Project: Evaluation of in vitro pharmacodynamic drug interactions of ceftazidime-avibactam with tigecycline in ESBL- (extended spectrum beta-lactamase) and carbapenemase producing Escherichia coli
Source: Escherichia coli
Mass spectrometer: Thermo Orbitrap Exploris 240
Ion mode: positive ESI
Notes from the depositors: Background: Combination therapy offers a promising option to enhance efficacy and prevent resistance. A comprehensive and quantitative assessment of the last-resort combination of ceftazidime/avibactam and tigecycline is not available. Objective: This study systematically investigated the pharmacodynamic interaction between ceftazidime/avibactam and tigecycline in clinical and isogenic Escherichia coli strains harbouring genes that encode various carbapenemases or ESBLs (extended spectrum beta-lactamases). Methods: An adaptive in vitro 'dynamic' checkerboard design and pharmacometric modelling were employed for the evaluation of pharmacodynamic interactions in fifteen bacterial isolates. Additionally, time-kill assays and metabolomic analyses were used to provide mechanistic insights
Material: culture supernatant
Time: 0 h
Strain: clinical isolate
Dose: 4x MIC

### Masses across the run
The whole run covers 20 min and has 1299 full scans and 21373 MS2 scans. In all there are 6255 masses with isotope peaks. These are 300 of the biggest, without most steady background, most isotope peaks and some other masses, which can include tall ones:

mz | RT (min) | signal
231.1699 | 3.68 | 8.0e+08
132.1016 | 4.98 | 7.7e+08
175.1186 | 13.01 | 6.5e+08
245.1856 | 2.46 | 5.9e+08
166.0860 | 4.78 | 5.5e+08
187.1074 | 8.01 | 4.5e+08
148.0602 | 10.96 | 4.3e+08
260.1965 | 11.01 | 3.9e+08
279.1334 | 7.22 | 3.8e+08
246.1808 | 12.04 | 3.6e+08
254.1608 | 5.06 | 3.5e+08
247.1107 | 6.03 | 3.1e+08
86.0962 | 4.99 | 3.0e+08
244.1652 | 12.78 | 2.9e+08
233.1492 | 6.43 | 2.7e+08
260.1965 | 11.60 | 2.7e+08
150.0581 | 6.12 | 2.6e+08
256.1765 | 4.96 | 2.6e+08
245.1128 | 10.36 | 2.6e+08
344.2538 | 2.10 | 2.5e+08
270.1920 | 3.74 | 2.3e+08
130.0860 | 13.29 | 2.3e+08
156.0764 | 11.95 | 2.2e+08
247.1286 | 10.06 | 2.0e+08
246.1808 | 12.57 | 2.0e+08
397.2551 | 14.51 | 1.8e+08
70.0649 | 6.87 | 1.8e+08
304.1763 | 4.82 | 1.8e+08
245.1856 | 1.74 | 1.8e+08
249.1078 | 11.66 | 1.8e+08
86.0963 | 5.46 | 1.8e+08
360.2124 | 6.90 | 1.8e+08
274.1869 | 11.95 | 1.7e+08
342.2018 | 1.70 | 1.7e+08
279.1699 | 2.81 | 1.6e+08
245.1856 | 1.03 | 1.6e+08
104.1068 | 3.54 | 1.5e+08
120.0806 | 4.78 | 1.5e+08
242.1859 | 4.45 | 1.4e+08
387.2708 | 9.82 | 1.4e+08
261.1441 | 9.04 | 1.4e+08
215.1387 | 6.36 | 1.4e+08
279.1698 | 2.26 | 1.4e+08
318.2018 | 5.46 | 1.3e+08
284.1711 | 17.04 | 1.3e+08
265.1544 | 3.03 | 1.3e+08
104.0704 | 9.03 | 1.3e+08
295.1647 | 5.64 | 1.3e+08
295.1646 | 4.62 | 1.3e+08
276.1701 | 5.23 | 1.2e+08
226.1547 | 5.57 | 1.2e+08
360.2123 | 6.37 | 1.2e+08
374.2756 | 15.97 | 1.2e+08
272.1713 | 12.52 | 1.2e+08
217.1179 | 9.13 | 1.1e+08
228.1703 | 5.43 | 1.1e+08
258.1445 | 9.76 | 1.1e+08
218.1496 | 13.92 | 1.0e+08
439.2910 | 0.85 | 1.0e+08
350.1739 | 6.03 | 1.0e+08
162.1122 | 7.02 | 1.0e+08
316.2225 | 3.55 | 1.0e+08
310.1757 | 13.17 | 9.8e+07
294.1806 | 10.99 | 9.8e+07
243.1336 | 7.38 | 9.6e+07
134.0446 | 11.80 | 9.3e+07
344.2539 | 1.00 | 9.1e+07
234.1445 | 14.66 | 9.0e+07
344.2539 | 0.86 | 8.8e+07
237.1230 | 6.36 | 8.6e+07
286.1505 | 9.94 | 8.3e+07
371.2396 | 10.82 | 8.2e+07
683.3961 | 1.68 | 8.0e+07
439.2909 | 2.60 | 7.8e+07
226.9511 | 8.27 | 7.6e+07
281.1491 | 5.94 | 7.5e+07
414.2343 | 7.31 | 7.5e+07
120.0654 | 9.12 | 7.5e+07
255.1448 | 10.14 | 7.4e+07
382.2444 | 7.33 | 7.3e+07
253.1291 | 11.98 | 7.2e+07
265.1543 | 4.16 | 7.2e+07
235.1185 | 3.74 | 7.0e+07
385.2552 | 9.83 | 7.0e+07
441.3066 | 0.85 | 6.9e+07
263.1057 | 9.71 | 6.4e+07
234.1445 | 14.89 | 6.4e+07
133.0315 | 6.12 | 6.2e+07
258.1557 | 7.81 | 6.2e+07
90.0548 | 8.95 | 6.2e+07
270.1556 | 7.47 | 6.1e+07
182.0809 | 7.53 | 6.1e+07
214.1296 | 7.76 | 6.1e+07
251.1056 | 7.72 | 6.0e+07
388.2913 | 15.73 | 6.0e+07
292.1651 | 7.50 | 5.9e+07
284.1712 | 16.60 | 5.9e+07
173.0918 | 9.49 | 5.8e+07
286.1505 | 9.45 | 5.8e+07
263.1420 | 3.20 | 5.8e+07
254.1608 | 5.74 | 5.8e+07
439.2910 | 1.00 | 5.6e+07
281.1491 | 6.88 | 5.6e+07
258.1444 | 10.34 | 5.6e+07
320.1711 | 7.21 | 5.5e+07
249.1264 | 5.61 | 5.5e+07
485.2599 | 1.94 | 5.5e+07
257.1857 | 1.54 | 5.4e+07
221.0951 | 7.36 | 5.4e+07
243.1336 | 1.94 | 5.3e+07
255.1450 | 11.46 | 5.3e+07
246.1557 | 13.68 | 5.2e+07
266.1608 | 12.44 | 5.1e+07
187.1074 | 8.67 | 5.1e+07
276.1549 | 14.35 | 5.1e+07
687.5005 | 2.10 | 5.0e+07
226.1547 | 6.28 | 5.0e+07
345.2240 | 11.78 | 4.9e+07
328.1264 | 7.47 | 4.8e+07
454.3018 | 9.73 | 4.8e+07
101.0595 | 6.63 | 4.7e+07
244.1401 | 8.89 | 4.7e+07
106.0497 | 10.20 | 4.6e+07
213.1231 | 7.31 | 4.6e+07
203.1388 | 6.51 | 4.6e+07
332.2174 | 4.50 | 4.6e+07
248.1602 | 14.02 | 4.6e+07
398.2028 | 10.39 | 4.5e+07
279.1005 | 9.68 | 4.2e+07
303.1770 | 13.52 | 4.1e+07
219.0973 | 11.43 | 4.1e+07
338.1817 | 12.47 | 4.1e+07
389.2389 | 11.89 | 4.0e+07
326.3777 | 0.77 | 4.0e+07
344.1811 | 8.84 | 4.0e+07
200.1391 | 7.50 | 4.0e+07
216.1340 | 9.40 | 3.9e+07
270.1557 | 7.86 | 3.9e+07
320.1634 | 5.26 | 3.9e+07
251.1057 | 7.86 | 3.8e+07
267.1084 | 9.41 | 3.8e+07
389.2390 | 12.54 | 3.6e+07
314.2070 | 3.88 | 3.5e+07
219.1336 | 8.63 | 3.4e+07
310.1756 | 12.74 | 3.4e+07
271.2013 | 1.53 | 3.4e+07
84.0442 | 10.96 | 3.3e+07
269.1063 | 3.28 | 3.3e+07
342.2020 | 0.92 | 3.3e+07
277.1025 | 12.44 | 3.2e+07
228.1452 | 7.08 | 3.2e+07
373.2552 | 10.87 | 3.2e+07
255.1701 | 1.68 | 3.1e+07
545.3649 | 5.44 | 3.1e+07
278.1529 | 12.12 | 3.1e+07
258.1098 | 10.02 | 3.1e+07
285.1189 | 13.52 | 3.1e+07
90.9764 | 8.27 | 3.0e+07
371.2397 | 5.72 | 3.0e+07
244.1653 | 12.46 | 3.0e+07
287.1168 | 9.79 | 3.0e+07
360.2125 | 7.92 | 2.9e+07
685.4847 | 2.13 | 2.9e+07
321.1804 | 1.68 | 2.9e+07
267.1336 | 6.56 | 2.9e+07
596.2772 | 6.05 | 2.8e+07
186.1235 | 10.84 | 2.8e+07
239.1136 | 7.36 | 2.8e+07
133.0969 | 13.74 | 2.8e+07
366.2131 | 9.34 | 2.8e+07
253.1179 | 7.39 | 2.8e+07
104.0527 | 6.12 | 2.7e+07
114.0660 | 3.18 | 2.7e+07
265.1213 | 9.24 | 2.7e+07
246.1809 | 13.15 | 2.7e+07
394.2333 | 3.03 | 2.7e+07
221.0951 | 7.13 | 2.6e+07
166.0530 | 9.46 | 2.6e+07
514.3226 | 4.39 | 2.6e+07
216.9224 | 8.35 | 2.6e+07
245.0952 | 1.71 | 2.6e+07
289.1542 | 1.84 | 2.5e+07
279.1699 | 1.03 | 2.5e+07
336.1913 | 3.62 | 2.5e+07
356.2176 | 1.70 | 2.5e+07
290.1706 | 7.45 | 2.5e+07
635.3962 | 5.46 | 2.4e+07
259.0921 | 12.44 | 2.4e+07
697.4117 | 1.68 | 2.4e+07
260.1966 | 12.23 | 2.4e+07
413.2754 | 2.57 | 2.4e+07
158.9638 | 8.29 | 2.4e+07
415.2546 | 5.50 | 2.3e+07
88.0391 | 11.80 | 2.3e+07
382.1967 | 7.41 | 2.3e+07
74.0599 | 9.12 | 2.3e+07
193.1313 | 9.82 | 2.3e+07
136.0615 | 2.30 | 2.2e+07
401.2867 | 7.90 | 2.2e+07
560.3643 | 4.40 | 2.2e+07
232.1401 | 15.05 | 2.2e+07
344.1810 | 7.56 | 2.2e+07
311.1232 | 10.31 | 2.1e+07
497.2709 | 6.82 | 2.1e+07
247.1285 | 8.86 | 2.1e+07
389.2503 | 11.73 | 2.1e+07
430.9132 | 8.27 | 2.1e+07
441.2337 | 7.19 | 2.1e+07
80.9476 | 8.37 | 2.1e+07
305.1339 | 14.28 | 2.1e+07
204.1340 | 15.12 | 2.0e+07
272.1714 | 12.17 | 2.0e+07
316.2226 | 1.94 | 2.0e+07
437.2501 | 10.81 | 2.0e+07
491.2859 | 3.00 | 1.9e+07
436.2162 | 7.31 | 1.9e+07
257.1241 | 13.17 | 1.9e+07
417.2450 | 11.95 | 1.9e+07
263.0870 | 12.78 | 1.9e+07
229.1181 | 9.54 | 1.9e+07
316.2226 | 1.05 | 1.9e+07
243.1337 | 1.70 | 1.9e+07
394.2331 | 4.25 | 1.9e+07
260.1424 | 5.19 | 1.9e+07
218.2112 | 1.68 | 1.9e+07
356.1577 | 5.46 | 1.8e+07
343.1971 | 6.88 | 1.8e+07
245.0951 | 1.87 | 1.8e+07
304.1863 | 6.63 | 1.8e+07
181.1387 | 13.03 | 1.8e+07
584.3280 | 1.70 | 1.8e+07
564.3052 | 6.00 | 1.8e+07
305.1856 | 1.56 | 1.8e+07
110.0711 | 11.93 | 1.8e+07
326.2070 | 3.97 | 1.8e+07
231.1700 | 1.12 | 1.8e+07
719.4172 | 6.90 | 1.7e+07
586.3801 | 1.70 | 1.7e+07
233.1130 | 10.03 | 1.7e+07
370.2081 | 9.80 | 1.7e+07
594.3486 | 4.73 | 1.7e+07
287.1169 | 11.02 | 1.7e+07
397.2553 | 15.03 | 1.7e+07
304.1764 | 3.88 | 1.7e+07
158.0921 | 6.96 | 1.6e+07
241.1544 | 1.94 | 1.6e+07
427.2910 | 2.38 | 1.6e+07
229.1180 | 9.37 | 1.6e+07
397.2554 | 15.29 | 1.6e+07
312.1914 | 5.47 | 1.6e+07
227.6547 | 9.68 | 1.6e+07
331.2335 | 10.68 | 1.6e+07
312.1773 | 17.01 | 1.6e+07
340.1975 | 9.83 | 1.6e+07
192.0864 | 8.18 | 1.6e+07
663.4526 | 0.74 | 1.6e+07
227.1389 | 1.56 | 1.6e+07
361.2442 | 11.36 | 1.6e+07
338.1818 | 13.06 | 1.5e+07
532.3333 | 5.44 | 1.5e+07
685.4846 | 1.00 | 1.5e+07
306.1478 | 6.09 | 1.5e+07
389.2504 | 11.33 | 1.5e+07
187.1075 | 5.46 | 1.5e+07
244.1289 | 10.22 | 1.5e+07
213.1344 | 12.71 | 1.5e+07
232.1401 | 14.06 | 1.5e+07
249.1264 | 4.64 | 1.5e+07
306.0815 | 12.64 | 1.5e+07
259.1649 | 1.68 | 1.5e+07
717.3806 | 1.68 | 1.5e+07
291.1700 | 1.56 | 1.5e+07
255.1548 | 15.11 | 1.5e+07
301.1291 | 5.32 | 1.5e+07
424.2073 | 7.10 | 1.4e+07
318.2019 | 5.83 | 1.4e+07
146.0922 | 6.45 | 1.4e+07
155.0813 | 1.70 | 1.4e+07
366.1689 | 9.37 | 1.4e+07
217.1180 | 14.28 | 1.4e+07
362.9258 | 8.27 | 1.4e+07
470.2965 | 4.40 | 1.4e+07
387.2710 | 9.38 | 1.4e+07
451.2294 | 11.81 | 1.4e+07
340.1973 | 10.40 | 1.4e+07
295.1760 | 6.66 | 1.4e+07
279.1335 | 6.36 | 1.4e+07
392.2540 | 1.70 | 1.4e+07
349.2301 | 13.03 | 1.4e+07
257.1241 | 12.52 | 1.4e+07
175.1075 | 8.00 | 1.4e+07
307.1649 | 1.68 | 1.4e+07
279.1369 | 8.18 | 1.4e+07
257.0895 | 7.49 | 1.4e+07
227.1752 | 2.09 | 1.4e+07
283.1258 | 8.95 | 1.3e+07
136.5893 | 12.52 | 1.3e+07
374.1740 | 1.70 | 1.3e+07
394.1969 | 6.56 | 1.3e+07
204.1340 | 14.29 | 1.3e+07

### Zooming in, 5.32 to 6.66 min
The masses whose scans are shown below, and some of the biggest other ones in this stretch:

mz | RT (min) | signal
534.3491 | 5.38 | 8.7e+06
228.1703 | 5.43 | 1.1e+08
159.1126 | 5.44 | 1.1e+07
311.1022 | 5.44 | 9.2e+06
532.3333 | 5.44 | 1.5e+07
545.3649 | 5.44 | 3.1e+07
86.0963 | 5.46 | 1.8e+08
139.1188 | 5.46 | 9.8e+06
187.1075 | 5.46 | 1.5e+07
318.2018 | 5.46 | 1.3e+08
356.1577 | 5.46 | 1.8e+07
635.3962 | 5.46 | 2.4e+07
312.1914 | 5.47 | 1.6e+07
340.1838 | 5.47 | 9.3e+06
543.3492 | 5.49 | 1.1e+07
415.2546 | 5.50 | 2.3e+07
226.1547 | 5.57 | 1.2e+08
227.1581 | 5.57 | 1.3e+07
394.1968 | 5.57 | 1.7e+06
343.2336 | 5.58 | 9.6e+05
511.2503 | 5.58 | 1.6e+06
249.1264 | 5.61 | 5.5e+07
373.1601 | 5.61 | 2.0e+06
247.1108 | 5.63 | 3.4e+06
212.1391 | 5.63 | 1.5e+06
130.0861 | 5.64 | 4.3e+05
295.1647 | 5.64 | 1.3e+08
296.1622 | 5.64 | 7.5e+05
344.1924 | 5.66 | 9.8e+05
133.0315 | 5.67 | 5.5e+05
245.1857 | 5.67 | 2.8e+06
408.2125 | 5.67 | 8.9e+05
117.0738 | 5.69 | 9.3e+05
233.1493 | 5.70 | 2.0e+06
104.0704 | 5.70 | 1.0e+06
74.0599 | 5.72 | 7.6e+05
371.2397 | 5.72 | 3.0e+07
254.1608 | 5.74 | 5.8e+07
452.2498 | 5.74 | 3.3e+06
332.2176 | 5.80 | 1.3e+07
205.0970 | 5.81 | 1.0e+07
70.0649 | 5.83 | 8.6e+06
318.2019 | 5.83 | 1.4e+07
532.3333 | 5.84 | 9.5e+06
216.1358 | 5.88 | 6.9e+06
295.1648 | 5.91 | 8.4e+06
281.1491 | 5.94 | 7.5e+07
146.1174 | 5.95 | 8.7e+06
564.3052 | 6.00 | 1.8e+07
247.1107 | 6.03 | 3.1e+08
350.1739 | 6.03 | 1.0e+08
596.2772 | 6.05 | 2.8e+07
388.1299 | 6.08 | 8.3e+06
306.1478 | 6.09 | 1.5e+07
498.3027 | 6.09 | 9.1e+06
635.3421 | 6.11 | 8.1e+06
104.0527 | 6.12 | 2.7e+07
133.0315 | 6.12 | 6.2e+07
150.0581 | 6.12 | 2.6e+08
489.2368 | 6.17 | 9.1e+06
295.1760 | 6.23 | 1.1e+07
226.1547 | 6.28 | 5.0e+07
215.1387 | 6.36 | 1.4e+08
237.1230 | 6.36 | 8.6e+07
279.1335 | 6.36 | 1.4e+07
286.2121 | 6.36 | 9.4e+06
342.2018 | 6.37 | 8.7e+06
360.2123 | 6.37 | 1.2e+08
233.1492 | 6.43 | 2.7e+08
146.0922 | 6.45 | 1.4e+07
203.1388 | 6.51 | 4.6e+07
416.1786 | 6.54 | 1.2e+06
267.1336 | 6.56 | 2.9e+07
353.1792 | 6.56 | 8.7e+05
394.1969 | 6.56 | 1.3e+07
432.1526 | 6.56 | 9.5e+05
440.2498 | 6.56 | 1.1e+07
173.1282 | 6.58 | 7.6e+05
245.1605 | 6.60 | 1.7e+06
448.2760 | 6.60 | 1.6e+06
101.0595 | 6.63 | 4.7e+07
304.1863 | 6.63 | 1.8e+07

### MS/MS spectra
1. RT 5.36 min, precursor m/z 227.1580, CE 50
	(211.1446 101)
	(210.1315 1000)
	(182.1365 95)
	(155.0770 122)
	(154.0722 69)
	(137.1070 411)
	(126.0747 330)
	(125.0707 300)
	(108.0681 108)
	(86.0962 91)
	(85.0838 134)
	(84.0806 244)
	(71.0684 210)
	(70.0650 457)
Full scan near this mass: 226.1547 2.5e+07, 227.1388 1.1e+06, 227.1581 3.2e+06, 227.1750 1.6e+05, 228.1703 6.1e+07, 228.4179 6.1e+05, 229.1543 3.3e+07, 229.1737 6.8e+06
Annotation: Ion formula C11H20N3O2+; adduct and structure open. What was isolated is the M+1 isotope of that ion.

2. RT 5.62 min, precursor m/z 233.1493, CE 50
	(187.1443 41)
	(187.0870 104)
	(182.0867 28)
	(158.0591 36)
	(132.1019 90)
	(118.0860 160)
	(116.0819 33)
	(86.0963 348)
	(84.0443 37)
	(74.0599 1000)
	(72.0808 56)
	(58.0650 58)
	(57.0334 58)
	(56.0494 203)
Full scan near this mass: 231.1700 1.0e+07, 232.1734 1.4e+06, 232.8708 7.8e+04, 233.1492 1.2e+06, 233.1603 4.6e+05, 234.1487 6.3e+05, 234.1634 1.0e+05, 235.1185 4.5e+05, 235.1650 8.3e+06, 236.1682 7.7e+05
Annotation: Ion C10H21N2O4+, likely [M+H]+ of C10H20N2O4; structure open. Estimated probability 0.97. Likely class: Carboxylic acids and derivatives.
Assigned peaks: 56.0494 C3H6N+ (loss of C7H15NO4); 57.0334 C3H5O+ (loss of C7H16N2O3); 58.0650 C3H8N+ (loss of C7H13NO4); 72.0808 C4H10N+ (loss of C6H11NO4); 74.0599 C3H8NO+ (loss of C7H13NO3); 86.0963 C5H12N+ (loss of C5H9NO4); 118.0860 C5H12NO2+ (loss of C5H9NO2); 132.1019 C6H14NO2+ (loss of C4H7NO2); 187.1443 C9H19N2O2+ (loss of CH2O2)

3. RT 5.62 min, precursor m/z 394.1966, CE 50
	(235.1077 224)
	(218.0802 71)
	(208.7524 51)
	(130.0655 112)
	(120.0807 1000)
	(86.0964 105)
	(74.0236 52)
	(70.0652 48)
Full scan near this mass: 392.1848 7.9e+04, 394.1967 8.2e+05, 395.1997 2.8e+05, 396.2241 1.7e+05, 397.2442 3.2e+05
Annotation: Ion C19H28N3O6+, likely [M+H]+ of C19H27N3O6; structure open. Estimated probability 0.94. Likely class: Polypeptides.
Assigned peaks: 70.0652 C4H8N+; 74.0236 C2H4NO2+; 86.0964 C5H12N+; 120.0807 C8H10N+; 130.0655 C9H8N+; 218.0802 C12H12NO3+ (loss of C7H16N2O3); 235.1077 C12H15N2O3+ (loss of C7H13NO3)

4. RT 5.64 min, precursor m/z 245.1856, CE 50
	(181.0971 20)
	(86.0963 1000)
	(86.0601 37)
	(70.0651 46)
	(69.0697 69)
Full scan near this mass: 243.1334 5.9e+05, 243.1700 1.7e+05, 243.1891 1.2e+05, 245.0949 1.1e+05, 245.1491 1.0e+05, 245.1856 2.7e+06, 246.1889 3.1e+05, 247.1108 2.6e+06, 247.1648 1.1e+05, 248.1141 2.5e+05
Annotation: [M+H]+ of C12H24N2O3; a weak lead is H-Leu-Ile-OH, CCC(C)C(NC(=O)C(N)CC(C)C)C(=O)O or something close to it. Estimated probability 0.58. Likely class: Carboxylic acids and derivatives.
Assigned peaks: 69.0697 C5H9+ (loss of C7H16N2O3); 70.0651 C4H8N+ (loss of C8H17NO3); 86.0963 C5H12N+ (loss of C7H13NO3)

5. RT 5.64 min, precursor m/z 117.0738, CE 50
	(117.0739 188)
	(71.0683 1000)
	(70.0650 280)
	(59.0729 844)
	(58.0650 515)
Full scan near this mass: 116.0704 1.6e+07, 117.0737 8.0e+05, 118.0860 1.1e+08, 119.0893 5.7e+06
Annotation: Ion formula C5H10NO2+; adduct and structure open. Estimated probability 0.98. Likely class: Carboxylic acids and derivatives. What was isolated is the M+1 isotope of that ion.

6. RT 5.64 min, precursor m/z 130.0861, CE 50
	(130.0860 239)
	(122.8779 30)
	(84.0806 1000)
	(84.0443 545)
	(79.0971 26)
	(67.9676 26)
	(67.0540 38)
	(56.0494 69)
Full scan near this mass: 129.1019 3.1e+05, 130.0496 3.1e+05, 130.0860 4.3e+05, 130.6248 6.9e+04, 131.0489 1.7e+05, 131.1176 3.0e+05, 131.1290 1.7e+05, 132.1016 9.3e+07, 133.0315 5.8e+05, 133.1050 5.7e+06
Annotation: [M+H]+ of C6H11NO2; best candidate, uncertain: Pipecolic acid, O=C(O)C1CCCCN1. Estimated probability 0.70. Likely class: Carboxylic acids and derivatives.
Candidates for C6H11NO2 [M+H]+, with the chance of each: Pipecolic acid, O=C(O)C1CCCCN1, p=0.70; not listed, p=0.30
Assigned peaks: 56.0494 C3H6N+ (loss of C3H6O2); 84.0443 C4H6NO+ (loss of C2H6O); 84.0806 C5H10N+ (loss of CH2O2); 130.0860 C6H12NO2+ precursor

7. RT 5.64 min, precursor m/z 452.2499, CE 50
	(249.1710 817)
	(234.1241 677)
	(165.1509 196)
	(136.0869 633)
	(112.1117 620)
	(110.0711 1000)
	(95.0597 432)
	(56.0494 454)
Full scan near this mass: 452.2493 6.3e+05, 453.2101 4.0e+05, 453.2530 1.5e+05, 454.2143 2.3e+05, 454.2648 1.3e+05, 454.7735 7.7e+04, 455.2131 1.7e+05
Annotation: Tentative composition C21H34N5O6+. This scan alone may not settle the call. Estimated probability 0.77.
Assigned peaks: 56.0494 C3H6N+; 95.0597 C5H7N2+; 110.0711 C5H8N3+; 112.1117 C7H14N+; 136.0869 C7H10N3+; 234.1241 C12H16N3O2+; 249.1710 C13H21N4O+

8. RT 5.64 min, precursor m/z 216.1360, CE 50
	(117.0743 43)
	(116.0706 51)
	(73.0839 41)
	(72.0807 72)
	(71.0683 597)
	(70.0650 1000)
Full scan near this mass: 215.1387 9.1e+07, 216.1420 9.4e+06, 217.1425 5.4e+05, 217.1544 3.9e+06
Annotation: By mass alone: 116.0706 C5H10NO2+, 72.0807 C4H10N+, 70.0650 C4H8N+. The spectrum may be mixed.

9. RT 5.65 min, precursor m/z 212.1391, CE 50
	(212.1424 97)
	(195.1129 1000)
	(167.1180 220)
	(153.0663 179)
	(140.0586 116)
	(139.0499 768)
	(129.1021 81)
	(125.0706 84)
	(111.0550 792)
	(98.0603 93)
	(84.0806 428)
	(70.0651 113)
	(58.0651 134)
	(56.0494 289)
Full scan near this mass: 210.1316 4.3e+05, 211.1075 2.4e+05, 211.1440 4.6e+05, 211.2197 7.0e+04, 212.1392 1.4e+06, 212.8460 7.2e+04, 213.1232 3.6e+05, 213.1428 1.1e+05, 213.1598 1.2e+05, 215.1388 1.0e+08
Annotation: Ion C10H18N3O2+, likely [M+H]+ of C10H17N3O2; structure open. Estimated probability 0.81.
Assigned peaks: 56.0494 C3H6N+ (loss of C7H12N2O2); 58.0651 C3H8N+ (loss of C7H10N2O2); 70.0651 C4H8N+ (loss of C6H10N2O2); 84.0806 C5H10N+ (loss of C5H8N2O2); 98.0603 C5H8NO+ (loss of C5H10N2O); 111.0550 C5H7N2O+ (loss of C5H11NO); 125.0706 C6H9N2O+ (loss of C4H9NO); 129.1021 C6H13N2O+ (loss of C4H5NO); 139.0499 C6H7N2O2+ (loss of C4H11N); 140.0586 C6H8N2O2+•; 153.0663 C7H9N2O2+ (loss of C3H9N); 167.1180 C9H15N2O+ (loss of CH3NO); 195.1129 C10H15N2O2+ (loss of NH3)

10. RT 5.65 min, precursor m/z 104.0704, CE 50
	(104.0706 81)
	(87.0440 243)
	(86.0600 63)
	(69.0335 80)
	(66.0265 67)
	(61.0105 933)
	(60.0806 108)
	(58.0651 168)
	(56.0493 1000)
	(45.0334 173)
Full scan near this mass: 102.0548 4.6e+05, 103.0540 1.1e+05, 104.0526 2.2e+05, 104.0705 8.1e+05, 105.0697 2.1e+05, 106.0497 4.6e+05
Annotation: Ion C4H10NO2+, likely [M+H]+ of C4H9NO2; structure open. Estimated probability 0.85.
Candidates for C4H9NO2 [M+H]+, with the chance of each: (3-aminooxetan-3-yl)methanol, NC1(CO)COC1, p=0.11; not listed, p=0.89
Assigned peaks: 45.0334 C2H5O+ (loss of C2H5NO); 56.0493 C3H6N+ (loss of CH4O2); 58.0651 C3H8N+ (loss of CH2O2); 60.0806 C3H10N+ (loss of CO2); 69.0335 C4H5O+ (loss of H2O + NH3); 86.0600 C4H8NO+ (loss of H2O); 87.0440 C4H7O2+ (loss of NH3); 104.0706 C4H10NO2+ precursor

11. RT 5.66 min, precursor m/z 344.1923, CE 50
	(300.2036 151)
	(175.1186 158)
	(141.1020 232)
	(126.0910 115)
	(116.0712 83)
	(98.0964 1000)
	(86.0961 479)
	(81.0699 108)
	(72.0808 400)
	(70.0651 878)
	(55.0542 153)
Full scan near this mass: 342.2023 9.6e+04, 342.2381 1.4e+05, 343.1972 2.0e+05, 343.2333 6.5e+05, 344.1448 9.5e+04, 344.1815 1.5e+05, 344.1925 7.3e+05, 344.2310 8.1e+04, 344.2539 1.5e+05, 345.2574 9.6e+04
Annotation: Losses from the precursor: CO2 to 300.2036. Tentative formulas, best first: C14H26N5O5+, score 0.73. Top candidate: [M+H]+ of C14H25N5O5. Assuming C14H26N5O5+: assigned ions: 300.2036 C13H26N5O3+, 175.1186 C6H15N4O2+, 141.1020 C7H13N2O+, 126.0910 C7H12NO+, 116.0712 C5H10NO2+, 98.0964 C6H12N+, 86.0961 C5H12N+, 81.0699 C6H9+, 72.0808 C4H10N+, 70.0651 C4H8N+, 55.0542 C4H7+.

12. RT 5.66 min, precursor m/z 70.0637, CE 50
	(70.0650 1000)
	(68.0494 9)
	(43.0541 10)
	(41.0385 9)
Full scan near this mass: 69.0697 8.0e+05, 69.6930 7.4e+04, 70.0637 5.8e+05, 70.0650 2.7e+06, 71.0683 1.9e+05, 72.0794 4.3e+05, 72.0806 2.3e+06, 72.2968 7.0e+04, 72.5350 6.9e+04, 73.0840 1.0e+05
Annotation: Tentative composition C4H8N+. Estimated probability 0.88.
Assigned peaks: 41.0385 C3H5+ (loss of CH3N); 43.0541 C3H7+ (loss of HCN); 70.0650 C4H8N+ precursor

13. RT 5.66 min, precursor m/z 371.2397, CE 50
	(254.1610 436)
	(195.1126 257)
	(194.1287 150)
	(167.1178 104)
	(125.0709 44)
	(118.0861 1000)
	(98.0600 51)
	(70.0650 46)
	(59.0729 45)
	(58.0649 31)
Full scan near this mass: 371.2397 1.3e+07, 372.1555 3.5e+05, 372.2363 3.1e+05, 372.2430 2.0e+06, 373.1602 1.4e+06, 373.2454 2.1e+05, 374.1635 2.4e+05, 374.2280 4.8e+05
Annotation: Tentative formulas, best first: C16H31N6O4+, score 0.60. Top candidate: [M+H]+ of C16H30N6O4. Assuming C16H31N6O4+: fragments: 254.1610 C11H20N5O2+, 195.1126 C10H15N2O2+, 194.1287 C10H16N3O+, 167.1178 C9H15N2O+, 125.0709 C6H9N2O+, 118.0861 C5H12NO2+, 98.0600 C5H8NO+, 70.0650 C4H8N+.

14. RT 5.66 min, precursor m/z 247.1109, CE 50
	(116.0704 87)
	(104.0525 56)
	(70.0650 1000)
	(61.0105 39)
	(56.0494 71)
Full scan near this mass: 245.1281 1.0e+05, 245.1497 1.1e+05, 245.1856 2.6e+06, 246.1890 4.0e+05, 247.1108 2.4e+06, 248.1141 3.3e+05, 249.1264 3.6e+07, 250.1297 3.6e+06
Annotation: Likely Methionylproline, CSCCC(N)C(=O)N1CCCC1C(=O)O or a close isomer (C10H18N2O3S, [M+H]+). Estimated probability 0.73. Likely class: Carboxylic acids and derivatives.
Assigned peaks: 56.0494 C3H6N+ (loss of C7H13NO3S); 70.0650 C4H8N+ (loss of C6H11NO3S); 104.0525 C4H10NS+ (loss of C6H9NO3); 116.0704 C5H10NO2+ (loss of C5H9NOS)

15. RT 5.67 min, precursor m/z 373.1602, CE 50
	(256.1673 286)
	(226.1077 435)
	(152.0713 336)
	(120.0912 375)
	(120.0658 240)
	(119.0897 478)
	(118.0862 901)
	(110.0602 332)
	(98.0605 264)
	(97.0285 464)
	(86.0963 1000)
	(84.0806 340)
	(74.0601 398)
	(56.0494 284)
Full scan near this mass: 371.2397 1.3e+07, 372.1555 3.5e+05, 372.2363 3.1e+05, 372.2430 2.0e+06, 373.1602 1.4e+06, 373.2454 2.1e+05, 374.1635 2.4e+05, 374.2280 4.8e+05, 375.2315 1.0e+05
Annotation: By mass alone: 120.0658 C4H10NO3+, 118.0862 C5H12NO2+, 110.0602 C6H8NO+, 97.0285 C5H5O2+, 86.0963 C5H12N+, 84.0806 C5H10N+, 74.0601 C3H8NO+, 56.0494 C3H6N+.

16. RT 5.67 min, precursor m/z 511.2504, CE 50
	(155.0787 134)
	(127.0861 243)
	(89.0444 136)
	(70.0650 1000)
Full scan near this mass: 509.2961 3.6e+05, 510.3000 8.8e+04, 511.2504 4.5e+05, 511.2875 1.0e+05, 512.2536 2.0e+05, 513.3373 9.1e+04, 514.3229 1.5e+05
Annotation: Ion formula C22H35N6O8+; adduct and structure open. Estimated probability 0.98. Likely class: Polypeptides. This scan alone may not settle the call.
Assigned peaks: 70.0650 C4H8N+; 127.0861 C6H11N2O+

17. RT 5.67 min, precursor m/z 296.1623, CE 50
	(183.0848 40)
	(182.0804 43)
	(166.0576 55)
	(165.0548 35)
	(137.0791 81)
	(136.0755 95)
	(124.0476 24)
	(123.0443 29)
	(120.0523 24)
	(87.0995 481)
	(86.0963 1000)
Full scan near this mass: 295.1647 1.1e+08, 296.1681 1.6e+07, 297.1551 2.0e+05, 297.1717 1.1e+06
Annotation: By mass alone: 136.0755 C8H10NO+, 86.0963 C5H12N+. The spectrum may be mixed.

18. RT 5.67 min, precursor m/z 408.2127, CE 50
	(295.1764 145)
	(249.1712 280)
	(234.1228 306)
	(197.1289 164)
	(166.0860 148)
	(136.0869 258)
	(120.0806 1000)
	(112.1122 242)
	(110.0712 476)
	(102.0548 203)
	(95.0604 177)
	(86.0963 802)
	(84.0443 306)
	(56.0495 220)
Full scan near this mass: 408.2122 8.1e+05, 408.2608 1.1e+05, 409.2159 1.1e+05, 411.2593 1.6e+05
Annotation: Ion C20H30N3O6+, likely [M+H]+ of C20H29N3O6; structure open. Estimated probability 0.99. Likely class: Polypeptides.
Candidates for C20H29N3O6 [M+H]+, with the chance of each: Glu-Leu-Phe, CC(C)CC(NC(=O)C(N)CCC(=O)O)C(=O)NC(Cc1ccccc1)C(=O)O, p=0.16; Glu-Ile-Phe, CCC(C)C(NC(=O)C(N)CCC(=O)O)C(=O)NC(Cc1ccccc1)C(=O)O, p=0.11; not listed, p=0.73
Assigned peaks: 56.0495 C3H6N+; 84.0443 C4H6NO+; 86.0963 C5H12N+; 95.0604 C5H7N2+; 102.0548 C4H8NO2+; 110.0712 C5H8N3+; 112.1122 C7H14N+; 120.0806 C8H10N+; 136.0869 C7H10N3+; 166.0860 C9H12NO2+; 197.1289 C10H17N2O2+; 234.1228 C12H16N3O2+ (loss of C8H14O4); 249.1712 C15H23NO2+•

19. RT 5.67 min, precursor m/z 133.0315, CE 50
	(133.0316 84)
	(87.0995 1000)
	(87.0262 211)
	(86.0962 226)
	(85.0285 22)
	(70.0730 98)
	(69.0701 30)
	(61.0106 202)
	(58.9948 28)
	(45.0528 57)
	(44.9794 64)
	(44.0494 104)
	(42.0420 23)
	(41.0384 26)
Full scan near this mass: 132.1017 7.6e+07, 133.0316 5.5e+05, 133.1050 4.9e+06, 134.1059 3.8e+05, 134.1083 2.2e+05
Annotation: Not annotated. The spectrum may be mixed.

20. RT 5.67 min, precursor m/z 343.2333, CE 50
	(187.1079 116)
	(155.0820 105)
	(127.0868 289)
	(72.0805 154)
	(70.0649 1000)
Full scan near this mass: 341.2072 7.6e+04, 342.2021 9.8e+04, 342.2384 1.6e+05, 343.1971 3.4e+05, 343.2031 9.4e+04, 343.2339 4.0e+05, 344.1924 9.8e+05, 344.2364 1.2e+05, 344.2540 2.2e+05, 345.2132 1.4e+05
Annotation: Ion C16H31N4O4+, likely [M+H]+ of C16H30N4O4; structure open. Estimated probability 0.76. The spectrum may be mixed.
Assigned peaks: 70.0649 C4H8N+; 72.0805 C4H10N+; 127.0868 C6H11N2O+; 155.0820 C7H11N2O2+ (loss of C9H20N2O2); 187.1079 C8H15N2O3+ (loss of C8H16N2O)

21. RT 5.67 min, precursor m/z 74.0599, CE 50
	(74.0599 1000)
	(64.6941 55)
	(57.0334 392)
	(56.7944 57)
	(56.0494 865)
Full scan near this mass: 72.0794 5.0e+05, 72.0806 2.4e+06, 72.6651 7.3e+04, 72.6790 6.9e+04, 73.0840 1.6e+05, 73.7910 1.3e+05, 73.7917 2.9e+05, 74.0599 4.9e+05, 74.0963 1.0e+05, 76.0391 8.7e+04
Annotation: Ion formula C3H8NO+; adduct and structure open. May be an in-source fragment. Estimated probability 1.00. The spectrum may be mixed.
Assigned peaks: 56.0494 C3H6N+ (loss of H2O); 57.0334 C3H5O+ (loss of NH3); 74.0599 C3H8NO+ precursor

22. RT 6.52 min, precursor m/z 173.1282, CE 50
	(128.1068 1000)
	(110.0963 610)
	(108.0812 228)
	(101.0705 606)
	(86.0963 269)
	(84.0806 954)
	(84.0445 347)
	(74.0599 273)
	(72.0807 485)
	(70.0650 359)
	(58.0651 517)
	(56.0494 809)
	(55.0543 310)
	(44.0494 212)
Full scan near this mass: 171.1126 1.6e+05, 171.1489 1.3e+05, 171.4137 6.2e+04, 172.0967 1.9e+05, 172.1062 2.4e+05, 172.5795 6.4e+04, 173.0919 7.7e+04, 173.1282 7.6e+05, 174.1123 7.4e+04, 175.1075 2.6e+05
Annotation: Ion C8H17N2O2+, likely [M+H]+ of C8H16N2O2; structure open. Estimated probability 0.84.
Assigned peaks: 44.0494 C2H6N+ (loss of C6H11NO2); 55.0543 C4H7+ (loss of C4H10N2O2); 56.0494 C3H6N+ (loss of C5H11NO2); 58.0651 C3H8N+ (loss of C5H9NO2); 70.0650 C4H8N+ (loss of C4H9NO2); 72.0807 C4H10N+ (loss of C4H7NO2); 74.0599 C3H8NO+ (loss of C5H9NO); 84.0445 C4H6NO+ (loss of C4H11NO); 84.0806 C5H10N+ (loss of C3H7NO2); 86.0963 C5H12N+ (loss of C3H5NO2); 101.0705 C4H9N2O+ (loss of C4H8O); 108.0812 C7H10N+; 110.0963 C7H12N+ (loss of CH5NO2); 128.1068 C7H14NO+ (loss of CH3NO)

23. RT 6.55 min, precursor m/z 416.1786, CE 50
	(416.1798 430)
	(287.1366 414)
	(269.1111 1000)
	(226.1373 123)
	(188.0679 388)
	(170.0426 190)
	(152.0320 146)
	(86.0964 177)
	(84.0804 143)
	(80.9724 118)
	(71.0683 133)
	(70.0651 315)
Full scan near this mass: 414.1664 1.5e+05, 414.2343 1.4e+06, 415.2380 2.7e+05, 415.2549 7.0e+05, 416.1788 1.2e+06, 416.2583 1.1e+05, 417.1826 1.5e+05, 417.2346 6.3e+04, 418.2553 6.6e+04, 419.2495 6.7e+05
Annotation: Likely Glu-Val-Phe, CC(C)C(NC(=O)C(N)CCC(=O)O)C(=O)NC(Cc1ccccc1)C(=O)O or a close isomer (C19H27N3O6, [M+Na]+). Estimated probability 0.78.
Assigned peaks: 70.0651 C4H8N+; 84.0804 C5H10N+; 86.0964 C5H12N+; 152.0320 C5H7NNaO3+; 170.0426 C5H9NNaO4+; 188.0679 C9H11NNaO2+; 269.1111 C10H18N2NaO5+ (loss of C9H9NO); 287.1366 C14H20N2NaO3+ (loss of C5H7NO3); 416.1798 C19H27N3NaO6+ precursor

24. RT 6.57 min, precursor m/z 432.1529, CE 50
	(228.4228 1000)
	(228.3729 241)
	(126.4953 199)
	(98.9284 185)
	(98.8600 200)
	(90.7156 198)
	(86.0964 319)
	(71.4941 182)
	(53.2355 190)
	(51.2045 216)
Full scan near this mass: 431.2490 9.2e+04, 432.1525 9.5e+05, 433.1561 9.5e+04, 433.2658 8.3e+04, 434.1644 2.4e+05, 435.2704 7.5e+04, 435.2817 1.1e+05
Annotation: Elutes with scan 23, and together they fit one molecule, C19H27N3O6, as [M+Na]+ there and [M+K]+ here. The ion is then C19H27KN3O6+.

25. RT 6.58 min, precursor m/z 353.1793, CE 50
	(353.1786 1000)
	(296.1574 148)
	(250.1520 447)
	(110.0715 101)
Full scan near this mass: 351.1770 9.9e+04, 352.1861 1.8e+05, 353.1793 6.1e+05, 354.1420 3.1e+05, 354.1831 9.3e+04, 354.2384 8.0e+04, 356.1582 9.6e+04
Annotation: Ion C14H26N4NaO5+, likely [M+Na]+ of C14H26N4O5; structure open. This scan alone may not settle the call. Estimated probability 0.92.
Candidates for C14H26N4O5 [M+Na]+, with the chance of each: CC(C)C(N)C(=O)NCC(=O)NC(C(=O)NCC(=O)O)C(C)C (in silico), p=0.11; CC(C)C(N)C(=O)NC(C(=O)NCC(=O)NCC(=O)O)C(C)C, p=0.07; CC(C)C(NC(=O)CN)C(=O)NC(C(=O)NCC(=O)O)C(C)C (in silico), p=0.03; not listed, p=0.79
Assigned peaks: 110.0715 C5H8N3+; 250.1520 C11H21N3NaO2+ (loss of C3H5NO3); 296.1574 C12H23N3NaO4+ (loss of C2H3NO); 353.1786 C14H26N4NaO5+ precursor

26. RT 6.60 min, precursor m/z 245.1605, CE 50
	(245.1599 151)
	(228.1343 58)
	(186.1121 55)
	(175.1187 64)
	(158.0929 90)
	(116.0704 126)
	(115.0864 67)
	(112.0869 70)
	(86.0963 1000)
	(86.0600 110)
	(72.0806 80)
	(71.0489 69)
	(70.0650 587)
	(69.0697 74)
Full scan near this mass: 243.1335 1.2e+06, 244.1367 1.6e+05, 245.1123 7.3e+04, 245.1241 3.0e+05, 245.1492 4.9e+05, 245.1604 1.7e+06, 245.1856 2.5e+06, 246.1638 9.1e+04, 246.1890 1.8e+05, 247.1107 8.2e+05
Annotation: Ion C10H21N4O3+, likely [M+H]+ of C10H20N4O3; structure open. Estimated probability 0.89. Likely class: Carboxylic acids and derivatives. This scan alone may not settle the call. The spectrum may be mixed.
Assigned peaks: 69.0697 C5H9+ (loss of C5H12N4O3); 70.0650 C4H8N+ (loss of C6H13N3O3); 71.0489 C4H7O+ (loss of C6H14N4O2); 72.0806 C4H10N+ (loss of C6H11N3O3); 86.0600 C4H8NO+ (loss of C6H13N3O2); 86.0963 C5H12N+ (loss of C5H9N3O3); 112.0869 C5H10N3+ (loss of C5H11NO3); 115.0864 C5H11N2O+ (loss of C5H10N2O2); 116.0704 C5H10NO2+ (loss of C5H11N3O); 158.0929 C6H12N3O2+ (loss of C4H9NO); 175.1187 C6H15N4O2+ (loss of C4H6O); 186.1121 C9H16NO3+ (loss of CH5N3); 228.1343 C10H18N3O3+ (loss of NH3); 245.1599 C10H21N4O3+ precursor

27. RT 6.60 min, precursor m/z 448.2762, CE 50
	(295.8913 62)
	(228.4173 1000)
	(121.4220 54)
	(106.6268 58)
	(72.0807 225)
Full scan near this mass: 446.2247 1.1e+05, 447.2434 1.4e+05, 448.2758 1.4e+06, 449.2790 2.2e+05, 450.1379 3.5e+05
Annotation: Tentative composition C19H38N5O7+. This scan alone may not settle the call. Some main peaks are unassigned, so the spectrum may be mixed.

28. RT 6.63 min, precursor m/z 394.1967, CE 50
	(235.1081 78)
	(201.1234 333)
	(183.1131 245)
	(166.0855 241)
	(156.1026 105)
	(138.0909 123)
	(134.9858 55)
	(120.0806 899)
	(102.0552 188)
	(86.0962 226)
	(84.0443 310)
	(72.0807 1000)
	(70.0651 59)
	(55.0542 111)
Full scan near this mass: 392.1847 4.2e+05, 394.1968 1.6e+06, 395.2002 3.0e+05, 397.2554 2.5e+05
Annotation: Elutes with scan 23, and together they fit one molecule, C19H27N3O6, as [M+Na]+ there and [M+H]+ here. Formula C19H27N3O6, ion [M+H]+. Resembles Glu-Val-Phe (O=C(NC(Cc1ccccc1)C(=O)O)C(NC(=O)C(N)CCC(=O)O)C(C)C) but not peak for peak; possibly an isomer. Compound class: Organic Polymers > Polypeptides.
Assigned peaks: 55.0542 C4H7+; 70.0651 C4H8N+; 72.0807 C4H10N+; 84.0443 C4H6NO+; 86.0962 C5H12N+; 102.0552 C4H8NO2+; 120.0806 C8H10N+; 138.0909 C8H12NO+; 156.1026 C8H14NO2+; 166.0855 C9H12NO2+; 183.1131 C9H15N2O2+; 201.1234 C9H17N2O3+ (loss of C10H11NO3)

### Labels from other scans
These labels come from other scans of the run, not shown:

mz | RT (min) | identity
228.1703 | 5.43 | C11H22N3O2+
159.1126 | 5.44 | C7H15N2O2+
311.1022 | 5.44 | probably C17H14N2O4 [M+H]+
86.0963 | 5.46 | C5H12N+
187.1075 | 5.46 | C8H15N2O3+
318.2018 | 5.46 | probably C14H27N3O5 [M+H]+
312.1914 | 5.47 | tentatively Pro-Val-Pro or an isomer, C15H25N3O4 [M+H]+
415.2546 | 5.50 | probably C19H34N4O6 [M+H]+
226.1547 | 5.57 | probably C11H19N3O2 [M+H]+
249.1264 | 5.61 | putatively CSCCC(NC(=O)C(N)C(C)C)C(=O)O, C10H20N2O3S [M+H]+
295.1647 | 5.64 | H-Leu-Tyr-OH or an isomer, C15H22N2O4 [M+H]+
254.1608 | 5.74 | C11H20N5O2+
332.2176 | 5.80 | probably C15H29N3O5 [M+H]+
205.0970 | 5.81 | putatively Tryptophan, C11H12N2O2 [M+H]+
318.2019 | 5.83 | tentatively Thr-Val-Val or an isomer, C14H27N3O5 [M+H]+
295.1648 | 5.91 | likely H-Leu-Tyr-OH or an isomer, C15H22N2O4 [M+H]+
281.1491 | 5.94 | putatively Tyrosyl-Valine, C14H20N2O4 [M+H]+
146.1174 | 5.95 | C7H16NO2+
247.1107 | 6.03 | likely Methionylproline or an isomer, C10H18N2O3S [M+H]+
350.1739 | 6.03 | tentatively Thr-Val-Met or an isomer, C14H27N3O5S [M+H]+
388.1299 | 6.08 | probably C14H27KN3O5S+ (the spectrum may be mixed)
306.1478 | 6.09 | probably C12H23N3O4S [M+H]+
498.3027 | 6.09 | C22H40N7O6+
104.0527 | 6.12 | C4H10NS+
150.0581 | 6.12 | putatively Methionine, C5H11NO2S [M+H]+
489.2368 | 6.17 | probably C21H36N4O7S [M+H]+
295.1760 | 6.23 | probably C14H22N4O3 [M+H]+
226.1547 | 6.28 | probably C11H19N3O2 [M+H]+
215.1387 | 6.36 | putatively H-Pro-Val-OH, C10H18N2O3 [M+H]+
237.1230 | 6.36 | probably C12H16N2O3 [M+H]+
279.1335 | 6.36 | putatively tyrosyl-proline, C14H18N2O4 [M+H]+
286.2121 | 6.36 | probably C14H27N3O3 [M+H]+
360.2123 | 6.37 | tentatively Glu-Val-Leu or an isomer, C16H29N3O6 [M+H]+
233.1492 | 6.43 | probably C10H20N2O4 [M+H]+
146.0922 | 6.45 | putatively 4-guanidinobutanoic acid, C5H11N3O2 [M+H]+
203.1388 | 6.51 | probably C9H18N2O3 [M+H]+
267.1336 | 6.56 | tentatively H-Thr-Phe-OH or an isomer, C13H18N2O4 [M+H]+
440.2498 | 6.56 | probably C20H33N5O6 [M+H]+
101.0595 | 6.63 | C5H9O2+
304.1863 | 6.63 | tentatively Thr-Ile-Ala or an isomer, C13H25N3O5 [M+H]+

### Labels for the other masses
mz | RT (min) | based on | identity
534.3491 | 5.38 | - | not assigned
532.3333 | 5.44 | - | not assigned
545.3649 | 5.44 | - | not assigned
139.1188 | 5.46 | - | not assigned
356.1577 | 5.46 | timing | probably [M+K]+ of the molecule that gives 318.2018 (C14H27N3O5)
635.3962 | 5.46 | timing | probably [2M+H]+ of the molecule that gives 318.2018 (C14H27N3O5)
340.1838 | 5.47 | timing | probably [M+Na]+ of the molecule that gives 318.2018 (C14H27N3O5)
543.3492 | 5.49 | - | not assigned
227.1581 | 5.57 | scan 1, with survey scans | probably an isotope peak of 226.1547
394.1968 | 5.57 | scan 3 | probably C19H27N3O6 [M+H]+
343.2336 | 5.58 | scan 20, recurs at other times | probably C16H30N4O4 [M+H]+ (the spectrum may be mixed) (perhaps background, or a peak's tail)
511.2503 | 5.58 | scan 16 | probably C22H35N6O8+
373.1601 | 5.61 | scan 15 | not assigned
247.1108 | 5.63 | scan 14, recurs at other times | likely Methionylproline or an isomer, C10H18N2O3S [M+H]+ (perhaps background, or a peak's tail)
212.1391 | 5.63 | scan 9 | probably C10H17N3O2 [M+H]+
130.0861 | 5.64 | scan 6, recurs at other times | tentatively Pipecolic acid, C6H11NO2 [M+H]+ (perhaps background, or a peak's tail)
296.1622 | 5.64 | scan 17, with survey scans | probably an isotope peak of 295.1647
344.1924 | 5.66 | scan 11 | not assigned
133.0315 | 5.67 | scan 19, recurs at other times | not assigned (perhaps background, or a peak's tail)
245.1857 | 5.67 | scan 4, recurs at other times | tentatively H-Leu-Ile-OH or an isomer, C12H24N2O3 [M+H]+ (perhaps background, or a peak's tail)
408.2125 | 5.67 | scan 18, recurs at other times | probably C20H29N3O6 [M+H]+ (perhaps background, or a peak's tail)
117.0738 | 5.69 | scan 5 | perhaps an isotope peak of C5H10NO2+
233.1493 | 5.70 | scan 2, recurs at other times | probably C10H20N2O4 [M+H]+ (perhaps background, or a peak's tail)
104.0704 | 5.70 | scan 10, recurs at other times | probably C4H9NO2 [M+H]+ (perhaps background, or a peak's tail)
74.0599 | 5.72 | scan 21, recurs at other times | C3H8NO+ (the spectrum may be mixed) (perhaps background, or a peak's tail)
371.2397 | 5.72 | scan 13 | not assigned
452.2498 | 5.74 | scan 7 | tentatively C21H34N5O6+
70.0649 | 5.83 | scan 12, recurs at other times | tentatively C4H8N+ (perhaps background, or a peak's tail)
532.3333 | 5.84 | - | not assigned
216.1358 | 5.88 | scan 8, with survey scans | probably an isotope peak of 215.1386
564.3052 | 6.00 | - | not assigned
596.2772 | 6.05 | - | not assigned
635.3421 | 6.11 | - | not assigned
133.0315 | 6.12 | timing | probably [M+H-NH3]+ of the molecule that gives 150.0581 (putatively Methionine)
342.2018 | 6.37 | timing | probably [M+H-H2O]+ of the molecule that gives 360.2123 (tentatively Glu-Val-Leu or an isomer)
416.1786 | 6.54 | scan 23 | likely Glu-Val-Phe or an isomer, C19H27N3O6 [M+Na]+
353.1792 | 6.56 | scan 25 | probably C14H26N4O5 [M+Na]+
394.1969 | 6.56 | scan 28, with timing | probably [M+H]+ of the molecule that gives 416.1786 (likely Glu-Val-Phe or an isomer)
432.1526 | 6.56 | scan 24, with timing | probably [M+K]+ of the molecule that gives 416.1786 (likely Glu-Val-Phe or an isomer)
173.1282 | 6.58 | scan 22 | probably C8H16N2O2 [M+H]+
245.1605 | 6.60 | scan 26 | probably C10H20N4O3 [M+H]+ (the spectrum may be mixed)
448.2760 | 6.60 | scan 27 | tentatively C19H38N5O7+ (the spectrum may be mixed)

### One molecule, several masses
- At 5.46 min, 4 masses probably come from one molecule, C14H27N3O5: 318.2018 [M+H]+, 340.1838 [M+Na]+, 356.1577 [M+K]+ and 635.3962 [2M+H]+.
- At 6.12 min, 2 masses probably come from one molecule, putatively Methionine (C5H11NO2S): 150.0581 [M+H]+ and 133.0315 [M+H-NH3]+.
- At 6.37 min, 2 masses probably come from one molecule, tentatively Glu-Val-Leu or an isomer (C16H29N3O6): 360.2123 [M+H]+ and 342.2018 [M+H-H2O]+.
- At 6.54 min, 3 masses probably come from one molecule, likely Glu-Val-Phe or an isomer (C19H27N3O6): 416.1786 [M+Na]+, 394.1969 [M+H]+ and 432.1526 [M+K]+.